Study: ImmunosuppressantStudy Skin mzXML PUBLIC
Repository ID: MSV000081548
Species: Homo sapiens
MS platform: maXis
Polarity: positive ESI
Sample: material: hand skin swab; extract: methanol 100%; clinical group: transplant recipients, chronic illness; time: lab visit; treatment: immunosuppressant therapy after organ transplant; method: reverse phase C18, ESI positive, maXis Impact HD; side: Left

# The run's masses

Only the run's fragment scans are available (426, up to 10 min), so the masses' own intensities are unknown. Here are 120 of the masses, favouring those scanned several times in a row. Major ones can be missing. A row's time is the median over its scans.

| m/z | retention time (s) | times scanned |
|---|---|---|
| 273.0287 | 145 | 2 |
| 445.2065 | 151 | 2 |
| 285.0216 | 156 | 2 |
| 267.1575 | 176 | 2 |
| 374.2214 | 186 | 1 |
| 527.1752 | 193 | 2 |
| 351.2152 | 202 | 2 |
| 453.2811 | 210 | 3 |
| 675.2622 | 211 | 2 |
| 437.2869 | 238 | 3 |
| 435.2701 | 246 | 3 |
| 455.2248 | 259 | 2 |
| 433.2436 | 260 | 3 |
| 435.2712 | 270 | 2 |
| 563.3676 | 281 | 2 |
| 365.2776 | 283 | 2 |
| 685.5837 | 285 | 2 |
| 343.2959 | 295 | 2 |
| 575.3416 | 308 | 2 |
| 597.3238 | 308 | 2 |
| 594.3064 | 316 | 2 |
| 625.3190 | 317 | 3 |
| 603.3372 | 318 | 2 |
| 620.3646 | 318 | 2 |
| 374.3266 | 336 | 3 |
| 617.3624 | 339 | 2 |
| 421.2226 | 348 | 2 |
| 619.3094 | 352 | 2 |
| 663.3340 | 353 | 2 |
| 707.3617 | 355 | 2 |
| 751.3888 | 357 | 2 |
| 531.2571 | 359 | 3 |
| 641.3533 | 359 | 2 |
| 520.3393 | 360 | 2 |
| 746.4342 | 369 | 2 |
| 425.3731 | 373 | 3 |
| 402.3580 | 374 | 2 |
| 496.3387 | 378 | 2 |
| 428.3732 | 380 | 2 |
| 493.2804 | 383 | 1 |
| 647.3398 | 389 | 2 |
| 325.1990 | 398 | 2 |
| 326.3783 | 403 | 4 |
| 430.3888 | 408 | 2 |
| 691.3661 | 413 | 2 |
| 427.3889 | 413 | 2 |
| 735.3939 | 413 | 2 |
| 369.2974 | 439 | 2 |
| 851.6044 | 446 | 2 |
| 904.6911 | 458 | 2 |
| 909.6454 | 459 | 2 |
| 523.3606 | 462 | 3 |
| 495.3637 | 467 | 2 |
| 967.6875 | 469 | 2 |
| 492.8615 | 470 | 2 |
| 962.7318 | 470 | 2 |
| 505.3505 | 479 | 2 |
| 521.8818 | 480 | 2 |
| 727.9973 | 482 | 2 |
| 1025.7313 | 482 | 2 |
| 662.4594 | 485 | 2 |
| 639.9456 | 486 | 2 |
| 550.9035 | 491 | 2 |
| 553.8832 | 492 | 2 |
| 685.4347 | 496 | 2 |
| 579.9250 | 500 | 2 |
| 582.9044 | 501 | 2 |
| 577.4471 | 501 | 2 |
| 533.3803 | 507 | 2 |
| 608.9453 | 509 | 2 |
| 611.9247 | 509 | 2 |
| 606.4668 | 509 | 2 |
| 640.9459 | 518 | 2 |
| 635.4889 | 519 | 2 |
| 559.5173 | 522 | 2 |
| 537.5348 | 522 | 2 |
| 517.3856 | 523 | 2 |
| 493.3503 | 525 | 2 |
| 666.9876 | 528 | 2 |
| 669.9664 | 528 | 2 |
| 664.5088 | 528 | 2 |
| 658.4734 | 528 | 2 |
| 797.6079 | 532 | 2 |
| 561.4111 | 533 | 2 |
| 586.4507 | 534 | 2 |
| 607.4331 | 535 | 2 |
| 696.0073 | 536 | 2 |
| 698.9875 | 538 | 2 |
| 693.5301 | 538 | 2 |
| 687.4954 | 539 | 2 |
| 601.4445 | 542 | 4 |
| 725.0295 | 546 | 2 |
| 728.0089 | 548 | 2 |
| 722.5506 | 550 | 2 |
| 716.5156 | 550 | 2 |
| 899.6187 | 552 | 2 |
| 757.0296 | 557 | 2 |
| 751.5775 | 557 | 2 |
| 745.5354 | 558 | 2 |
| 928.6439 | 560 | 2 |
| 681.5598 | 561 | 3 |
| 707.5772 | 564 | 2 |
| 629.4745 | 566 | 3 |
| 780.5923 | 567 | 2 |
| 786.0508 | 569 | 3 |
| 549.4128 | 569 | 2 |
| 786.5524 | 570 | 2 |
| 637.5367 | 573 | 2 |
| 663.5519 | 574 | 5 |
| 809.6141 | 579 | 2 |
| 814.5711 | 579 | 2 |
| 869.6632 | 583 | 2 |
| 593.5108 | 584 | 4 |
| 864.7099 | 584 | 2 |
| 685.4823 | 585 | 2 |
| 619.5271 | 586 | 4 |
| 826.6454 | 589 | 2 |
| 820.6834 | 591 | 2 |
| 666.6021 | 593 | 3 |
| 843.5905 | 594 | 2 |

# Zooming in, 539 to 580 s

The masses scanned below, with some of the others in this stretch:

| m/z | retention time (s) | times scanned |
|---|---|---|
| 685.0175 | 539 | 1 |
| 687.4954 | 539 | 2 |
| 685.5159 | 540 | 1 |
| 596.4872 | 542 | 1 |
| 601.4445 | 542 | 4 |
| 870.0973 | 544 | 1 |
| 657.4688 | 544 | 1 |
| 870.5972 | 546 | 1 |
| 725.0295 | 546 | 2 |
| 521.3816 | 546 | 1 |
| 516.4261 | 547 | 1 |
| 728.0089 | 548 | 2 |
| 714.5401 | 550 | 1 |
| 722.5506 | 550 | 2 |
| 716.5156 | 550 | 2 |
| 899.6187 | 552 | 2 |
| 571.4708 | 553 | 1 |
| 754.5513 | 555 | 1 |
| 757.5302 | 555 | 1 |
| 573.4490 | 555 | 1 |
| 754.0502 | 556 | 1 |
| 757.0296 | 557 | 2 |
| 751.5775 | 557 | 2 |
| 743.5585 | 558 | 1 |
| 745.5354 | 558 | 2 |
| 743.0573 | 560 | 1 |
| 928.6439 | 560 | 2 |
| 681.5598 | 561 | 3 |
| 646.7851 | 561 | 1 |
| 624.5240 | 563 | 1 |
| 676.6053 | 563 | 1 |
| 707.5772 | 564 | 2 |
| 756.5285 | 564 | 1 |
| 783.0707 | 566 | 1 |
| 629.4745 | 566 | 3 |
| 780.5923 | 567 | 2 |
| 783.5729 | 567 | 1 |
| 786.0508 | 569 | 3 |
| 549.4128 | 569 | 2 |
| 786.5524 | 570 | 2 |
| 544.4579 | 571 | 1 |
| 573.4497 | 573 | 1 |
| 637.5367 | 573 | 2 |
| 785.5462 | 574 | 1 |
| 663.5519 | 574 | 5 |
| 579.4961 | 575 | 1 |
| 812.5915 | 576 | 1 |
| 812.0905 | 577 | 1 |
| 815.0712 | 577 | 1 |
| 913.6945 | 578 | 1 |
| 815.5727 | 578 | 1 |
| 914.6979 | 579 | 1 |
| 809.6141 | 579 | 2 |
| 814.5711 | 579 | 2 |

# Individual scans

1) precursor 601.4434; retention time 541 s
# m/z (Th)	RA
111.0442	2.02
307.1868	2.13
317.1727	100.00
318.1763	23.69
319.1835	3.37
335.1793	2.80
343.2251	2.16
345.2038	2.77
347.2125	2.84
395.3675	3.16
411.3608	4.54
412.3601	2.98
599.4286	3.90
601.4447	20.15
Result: Tentative composition C37H61O6+. A better scan would help confirm this.

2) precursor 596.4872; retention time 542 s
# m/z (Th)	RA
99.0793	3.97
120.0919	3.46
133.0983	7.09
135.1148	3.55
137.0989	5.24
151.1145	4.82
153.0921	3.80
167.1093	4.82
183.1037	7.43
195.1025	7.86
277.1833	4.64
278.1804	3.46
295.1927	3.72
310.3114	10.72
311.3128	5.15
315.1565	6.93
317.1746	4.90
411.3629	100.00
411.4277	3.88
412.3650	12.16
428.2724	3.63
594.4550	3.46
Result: The ion is C35H66NO6+. A better scan would help confirm this. Much of the strong signal is not assigned to this ion.

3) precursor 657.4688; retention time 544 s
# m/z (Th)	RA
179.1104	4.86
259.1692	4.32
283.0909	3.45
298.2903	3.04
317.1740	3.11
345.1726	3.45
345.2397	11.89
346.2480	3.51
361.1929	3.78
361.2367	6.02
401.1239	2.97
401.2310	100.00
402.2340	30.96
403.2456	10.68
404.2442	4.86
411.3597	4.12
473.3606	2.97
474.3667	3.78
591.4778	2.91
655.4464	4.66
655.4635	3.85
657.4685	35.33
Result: Tentative composition C38H66NaO7+.
Peak formulas, by exact mass: 401.2310 = C22H34NaO5+; 345.2397 = C20H34NaO3+; 259.1692 = C17H23O2+

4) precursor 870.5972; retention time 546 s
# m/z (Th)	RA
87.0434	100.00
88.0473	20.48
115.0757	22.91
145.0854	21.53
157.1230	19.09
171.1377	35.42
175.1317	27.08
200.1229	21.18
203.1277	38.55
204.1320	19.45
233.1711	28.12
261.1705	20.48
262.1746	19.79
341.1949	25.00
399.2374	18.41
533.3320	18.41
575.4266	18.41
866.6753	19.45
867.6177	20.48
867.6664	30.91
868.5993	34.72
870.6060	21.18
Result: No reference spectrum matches. Formula: undetermined. By mass alone: 157.1230 C9H17O2+, 115.0757 C6H11O2+, 87.0434 C4H7O2+.

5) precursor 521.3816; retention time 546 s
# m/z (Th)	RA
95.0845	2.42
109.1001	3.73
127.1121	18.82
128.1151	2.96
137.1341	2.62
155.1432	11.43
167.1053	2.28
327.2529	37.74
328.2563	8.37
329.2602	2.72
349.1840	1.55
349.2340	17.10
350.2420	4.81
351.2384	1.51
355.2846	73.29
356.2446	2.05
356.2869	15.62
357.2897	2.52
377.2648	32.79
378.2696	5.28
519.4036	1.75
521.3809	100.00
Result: Tentative composition C29H54NaO6+.
Peak formulas, by exact mass: 521.3809 = C29H54NaO6+ (precursor); 377.2648 = C21H38NaO4+ (loss of C8H16O2); 355.2846 = C21H39O4+ (loss of C8H15NaO2); 349.2340 = C19H34NaO4+ (loss of C10H20O2); 327.2529 = C19H35O4+ (loss of C10H19NaO2); 155.1432 = C10H19O+; 127.1121 = C8H15O+

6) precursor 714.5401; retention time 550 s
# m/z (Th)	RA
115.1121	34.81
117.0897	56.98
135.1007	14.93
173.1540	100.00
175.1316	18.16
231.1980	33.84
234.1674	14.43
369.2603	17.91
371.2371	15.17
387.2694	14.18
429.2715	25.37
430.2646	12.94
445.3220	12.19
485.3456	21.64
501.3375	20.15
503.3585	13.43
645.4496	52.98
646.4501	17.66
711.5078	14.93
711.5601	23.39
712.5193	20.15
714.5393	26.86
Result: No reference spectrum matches. Formula: undetermined. By mass alone: 135.1007 C6H15O3+, 115.1121 C7H15O+.

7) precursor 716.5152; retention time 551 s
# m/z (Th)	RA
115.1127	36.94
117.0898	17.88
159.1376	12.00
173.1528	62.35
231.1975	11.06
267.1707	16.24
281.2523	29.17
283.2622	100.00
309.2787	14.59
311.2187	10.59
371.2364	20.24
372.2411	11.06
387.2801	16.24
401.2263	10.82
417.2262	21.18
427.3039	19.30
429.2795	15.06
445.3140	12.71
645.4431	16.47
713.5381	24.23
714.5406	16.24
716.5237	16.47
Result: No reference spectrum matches. Formula: undetermined. By mass alone: 115.1127 C7H15O+.

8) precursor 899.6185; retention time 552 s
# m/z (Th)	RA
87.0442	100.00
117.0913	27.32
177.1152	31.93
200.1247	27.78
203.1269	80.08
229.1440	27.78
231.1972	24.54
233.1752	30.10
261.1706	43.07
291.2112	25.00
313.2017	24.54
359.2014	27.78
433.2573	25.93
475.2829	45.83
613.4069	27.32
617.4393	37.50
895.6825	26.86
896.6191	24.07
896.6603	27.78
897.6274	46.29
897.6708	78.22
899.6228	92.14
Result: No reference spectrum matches. Formula: undetermined. By mass alone: 117.0913 C6H13O2+, 87.0442 C4H7O2+.

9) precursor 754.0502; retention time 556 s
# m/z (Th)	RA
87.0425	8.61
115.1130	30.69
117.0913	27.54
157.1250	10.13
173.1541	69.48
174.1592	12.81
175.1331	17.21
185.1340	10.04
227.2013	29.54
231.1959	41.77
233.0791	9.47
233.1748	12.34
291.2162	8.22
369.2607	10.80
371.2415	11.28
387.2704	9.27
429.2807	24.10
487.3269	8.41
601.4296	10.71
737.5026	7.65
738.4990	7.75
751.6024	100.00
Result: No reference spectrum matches. Formula: undetermined. By mass alone: 173.1541 C10H21O2+, 117.0913 C6H13O2+.

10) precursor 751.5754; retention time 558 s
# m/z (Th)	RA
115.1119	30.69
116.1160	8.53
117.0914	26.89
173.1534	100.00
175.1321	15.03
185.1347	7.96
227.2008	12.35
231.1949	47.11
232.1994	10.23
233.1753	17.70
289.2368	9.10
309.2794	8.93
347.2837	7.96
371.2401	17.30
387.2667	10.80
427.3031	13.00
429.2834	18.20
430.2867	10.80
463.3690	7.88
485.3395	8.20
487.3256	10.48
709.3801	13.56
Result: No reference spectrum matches. Formula: undetermined. By mass alone: 117.0914 C6H13O2+.

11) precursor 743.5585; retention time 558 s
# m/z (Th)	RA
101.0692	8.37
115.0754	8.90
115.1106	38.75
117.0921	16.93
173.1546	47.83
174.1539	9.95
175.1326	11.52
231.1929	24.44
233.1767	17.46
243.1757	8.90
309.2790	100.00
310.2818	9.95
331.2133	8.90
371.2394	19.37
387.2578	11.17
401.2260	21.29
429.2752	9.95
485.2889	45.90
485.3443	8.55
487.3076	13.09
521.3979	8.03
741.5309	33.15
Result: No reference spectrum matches. Formula: undetermined. By mass alone: 173.1546 C10H21O2+, 117.0921 C6H13O2+.

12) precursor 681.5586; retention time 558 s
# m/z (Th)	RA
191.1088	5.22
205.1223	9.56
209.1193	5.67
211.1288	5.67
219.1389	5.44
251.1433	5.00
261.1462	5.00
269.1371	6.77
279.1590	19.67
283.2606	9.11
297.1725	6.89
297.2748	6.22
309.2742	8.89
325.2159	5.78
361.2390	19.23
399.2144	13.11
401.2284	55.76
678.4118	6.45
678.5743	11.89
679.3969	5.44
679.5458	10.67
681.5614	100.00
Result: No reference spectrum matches. Formula: undetermined.

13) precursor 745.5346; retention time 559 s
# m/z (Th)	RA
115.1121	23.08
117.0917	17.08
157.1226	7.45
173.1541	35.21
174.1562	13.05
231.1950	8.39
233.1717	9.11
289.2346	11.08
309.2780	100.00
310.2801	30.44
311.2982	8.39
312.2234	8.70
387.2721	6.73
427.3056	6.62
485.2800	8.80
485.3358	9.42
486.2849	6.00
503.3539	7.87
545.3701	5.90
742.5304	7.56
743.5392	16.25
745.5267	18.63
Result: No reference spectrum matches. Formula: undetermined. By mass alone: 173.1541 C10H21O2+, 117.0917 C6H13O2+, 115.1121 C7H15O+.

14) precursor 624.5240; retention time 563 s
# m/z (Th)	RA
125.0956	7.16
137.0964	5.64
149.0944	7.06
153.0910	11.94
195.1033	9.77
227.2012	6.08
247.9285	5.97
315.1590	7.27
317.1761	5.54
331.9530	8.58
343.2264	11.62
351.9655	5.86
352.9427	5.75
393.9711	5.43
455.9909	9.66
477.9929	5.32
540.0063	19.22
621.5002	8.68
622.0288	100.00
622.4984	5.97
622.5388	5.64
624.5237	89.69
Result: Tentative composition C37H70NO6+. A better scan would help confirm this.

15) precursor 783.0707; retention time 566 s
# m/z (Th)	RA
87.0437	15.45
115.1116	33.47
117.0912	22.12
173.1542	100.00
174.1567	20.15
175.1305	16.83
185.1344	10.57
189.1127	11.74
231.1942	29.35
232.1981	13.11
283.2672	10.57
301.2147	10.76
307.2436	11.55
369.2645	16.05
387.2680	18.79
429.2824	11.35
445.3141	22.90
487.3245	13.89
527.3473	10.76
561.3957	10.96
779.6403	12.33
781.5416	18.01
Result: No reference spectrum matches. Formula: undetermined. By mass alone: 173.1542 C10H21O2+, 87.0437 C4H7O2+.

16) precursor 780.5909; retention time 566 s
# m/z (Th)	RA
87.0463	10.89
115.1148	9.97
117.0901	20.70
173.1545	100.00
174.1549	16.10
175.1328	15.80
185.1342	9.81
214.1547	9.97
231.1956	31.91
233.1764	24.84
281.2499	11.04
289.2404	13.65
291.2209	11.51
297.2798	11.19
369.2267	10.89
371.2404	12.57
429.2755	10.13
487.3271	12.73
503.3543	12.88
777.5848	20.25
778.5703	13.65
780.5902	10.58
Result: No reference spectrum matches. Formula: undetermined. By mass alone: 173.1545 C10H21O2+.

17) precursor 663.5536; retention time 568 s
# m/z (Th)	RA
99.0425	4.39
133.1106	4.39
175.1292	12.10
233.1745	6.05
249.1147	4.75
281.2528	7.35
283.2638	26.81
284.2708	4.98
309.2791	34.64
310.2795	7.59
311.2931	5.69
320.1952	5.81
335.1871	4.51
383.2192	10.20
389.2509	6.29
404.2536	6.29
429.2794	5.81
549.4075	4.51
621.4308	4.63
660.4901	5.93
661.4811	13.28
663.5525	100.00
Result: Tentative composition C41H75O6+. A better scan would help confirm this.

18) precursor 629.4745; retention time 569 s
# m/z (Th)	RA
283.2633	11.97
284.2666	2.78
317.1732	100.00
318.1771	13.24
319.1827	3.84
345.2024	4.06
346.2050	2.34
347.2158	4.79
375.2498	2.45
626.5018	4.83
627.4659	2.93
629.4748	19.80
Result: Tentative composition C37H66NaO6+. This ion alone may not settle the call.
Peak formulas, by exact mass: 629.4748 = C37H66NaO6+ (precursor); 345.2024 = C19H30NaO4+; 283.2633 = C18H35O2+

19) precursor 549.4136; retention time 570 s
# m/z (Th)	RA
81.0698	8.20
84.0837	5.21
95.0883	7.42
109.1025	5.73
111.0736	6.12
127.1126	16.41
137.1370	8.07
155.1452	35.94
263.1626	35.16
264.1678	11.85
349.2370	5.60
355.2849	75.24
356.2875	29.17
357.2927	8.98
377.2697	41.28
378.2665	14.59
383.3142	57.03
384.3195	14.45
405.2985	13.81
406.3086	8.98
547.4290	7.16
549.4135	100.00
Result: Tentative composition C31H58NaO6+.
Peak formulas, by exact mass: 549.4135 = C31H58NaO6+ (precursor); 405.2985 = C23H42NaO4+ (loss of C8H16O2); 355.2849 = C21H39O4+ (loss of C10H19NaO2); 349.2370 = C19H34NaO4+; 127.1126 = C8H15O+; 81.0698 = C6H9+

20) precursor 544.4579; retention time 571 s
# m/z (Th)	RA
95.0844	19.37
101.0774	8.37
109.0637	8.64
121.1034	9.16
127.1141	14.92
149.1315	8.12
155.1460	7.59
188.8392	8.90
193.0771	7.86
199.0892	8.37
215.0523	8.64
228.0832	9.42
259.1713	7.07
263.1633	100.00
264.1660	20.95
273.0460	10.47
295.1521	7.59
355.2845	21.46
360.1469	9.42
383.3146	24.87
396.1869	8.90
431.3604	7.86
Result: Tentative composition C31H62NO6+.
Peak formulas, by exact mass: 383.3146 = C23H43O4+ (loss of C8H19NO2); 355.2845 = C21H39O4+ (loss of C10H23NO2); 263.1633 = C16H23O3+

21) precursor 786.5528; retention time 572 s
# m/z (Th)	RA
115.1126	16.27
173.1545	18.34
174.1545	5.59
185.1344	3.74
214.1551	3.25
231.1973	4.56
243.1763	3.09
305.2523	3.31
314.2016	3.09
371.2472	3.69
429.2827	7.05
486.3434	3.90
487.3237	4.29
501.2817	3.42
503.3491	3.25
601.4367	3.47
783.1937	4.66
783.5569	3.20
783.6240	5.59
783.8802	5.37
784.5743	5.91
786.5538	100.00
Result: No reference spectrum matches. Formula: undetermined. By mass alone: 173.1545 C10H21O2+, 115.1126 C7H15O+.

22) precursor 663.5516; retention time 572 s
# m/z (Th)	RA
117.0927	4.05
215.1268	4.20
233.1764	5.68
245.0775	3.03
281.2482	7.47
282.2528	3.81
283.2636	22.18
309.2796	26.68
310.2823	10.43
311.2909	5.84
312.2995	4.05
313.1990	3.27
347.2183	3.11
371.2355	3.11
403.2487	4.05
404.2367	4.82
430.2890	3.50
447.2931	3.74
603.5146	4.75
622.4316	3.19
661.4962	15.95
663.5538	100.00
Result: Tentative composition C41H75O6+. A better scan would help confirm this.

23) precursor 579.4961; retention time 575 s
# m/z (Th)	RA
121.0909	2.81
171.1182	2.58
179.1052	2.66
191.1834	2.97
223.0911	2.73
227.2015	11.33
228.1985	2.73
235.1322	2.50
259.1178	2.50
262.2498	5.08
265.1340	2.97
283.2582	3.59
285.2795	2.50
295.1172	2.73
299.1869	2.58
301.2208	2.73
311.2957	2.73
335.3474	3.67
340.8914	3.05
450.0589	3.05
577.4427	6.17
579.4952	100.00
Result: Tentative composition C34H68NaO5+. This ion alone may not settle the call.

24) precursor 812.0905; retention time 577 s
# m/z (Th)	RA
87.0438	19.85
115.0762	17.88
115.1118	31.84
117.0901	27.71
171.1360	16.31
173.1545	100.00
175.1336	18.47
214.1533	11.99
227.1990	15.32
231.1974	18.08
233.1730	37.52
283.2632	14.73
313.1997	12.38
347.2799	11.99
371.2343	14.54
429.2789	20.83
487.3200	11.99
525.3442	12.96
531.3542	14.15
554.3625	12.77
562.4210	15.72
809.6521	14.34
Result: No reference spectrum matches. Formula: undetermined. By mass alone: 173.1545 C10H21O2+, 115.0762 C6H11O2+, 87.0438 C4H7O2+.

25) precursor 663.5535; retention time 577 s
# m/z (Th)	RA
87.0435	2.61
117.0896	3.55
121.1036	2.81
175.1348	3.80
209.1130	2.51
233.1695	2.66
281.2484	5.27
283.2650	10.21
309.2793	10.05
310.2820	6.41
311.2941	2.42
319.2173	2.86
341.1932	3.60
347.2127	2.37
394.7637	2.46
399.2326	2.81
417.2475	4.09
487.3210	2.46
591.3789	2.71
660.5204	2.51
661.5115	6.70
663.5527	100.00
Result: Tentative composition C41H75O6+. A better scan would help confirm this.

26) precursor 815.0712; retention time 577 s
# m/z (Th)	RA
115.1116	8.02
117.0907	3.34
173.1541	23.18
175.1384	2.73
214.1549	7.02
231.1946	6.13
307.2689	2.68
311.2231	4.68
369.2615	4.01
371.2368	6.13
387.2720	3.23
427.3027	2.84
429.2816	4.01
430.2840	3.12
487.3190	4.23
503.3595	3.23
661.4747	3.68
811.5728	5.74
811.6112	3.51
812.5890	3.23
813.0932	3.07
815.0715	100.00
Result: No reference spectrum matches. Formula: undetermined. By mass alone: 173.1541 C10H21O2+.

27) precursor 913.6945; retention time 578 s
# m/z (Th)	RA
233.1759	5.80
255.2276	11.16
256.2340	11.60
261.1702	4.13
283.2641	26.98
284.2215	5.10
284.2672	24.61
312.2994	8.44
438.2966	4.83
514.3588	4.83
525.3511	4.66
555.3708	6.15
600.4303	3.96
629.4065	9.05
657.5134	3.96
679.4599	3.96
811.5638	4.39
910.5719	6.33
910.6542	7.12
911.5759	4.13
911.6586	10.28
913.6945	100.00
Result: Tentative composition C50H98NaO12+. This ion alone may not settle the call.

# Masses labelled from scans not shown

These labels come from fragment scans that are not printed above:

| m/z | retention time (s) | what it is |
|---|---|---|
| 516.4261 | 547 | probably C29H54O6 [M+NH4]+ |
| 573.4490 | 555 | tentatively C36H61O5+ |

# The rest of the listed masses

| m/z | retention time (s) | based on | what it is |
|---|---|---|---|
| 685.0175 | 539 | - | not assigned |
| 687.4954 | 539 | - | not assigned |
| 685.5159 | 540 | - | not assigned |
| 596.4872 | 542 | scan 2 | probably C35H66NO6+ (the spectrum may be mixed) |
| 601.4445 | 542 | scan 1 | tentatively C37H61O6+ |
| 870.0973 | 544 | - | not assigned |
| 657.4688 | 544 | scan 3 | tentatively C38H66NaO7+ |
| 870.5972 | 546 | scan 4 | not assigned |
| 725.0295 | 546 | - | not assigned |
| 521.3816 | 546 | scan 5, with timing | probably [M+Na]+ of the molecule that gives 516.4261 (C29H54O6) |
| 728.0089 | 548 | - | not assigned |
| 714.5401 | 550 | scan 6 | not assigned |
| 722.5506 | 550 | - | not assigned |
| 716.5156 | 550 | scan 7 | not assigned |
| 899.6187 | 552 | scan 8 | not assigned |
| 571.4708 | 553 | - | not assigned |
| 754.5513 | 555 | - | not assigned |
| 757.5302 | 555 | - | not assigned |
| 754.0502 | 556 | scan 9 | not assigned |
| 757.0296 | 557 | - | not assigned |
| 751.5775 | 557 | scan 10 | not assigned |
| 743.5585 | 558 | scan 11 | not assigned |
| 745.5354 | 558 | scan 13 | not assigned |
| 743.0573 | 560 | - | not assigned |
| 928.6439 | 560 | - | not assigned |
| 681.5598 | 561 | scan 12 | not assigned |
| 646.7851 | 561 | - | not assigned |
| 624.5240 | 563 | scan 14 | tentatively C37H70NO6+ |
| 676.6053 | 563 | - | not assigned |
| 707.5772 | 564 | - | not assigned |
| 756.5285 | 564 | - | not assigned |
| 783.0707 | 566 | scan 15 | not assigned |
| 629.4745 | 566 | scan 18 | tentatively C37H66NaO6+ |
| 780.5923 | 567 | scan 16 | not assigned |
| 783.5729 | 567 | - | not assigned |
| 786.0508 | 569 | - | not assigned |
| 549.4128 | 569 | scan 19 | tentatively C31H58NaO6+ |
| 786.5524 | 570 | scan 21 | not assigned |
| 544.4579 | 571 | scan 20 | tentatively C31H62NO6+ |
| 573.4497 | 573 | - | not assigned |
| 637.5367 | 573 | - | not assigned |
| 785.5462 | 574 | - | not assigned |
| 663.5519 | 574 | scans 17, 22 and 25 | tentatively C41H75O6+ |
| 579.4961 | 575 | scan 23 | tentatively C34H68NaO5+ |
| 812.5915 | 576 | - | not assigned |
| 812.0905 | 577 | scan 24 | not assigned |
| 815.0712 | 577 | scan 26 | not assigned |
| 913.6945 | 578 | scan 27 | tentatively C50H98NaO12+ |
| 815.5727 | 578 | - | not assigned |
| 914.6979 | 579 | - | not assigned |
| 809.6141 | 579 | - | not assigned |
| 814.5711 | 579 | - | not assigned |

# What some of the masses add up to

- At 547 s, 2 masses probably come from one molecule, C29H54O6: 516.4261 [M+NH4]+ and 521.3816 [M+Na]+.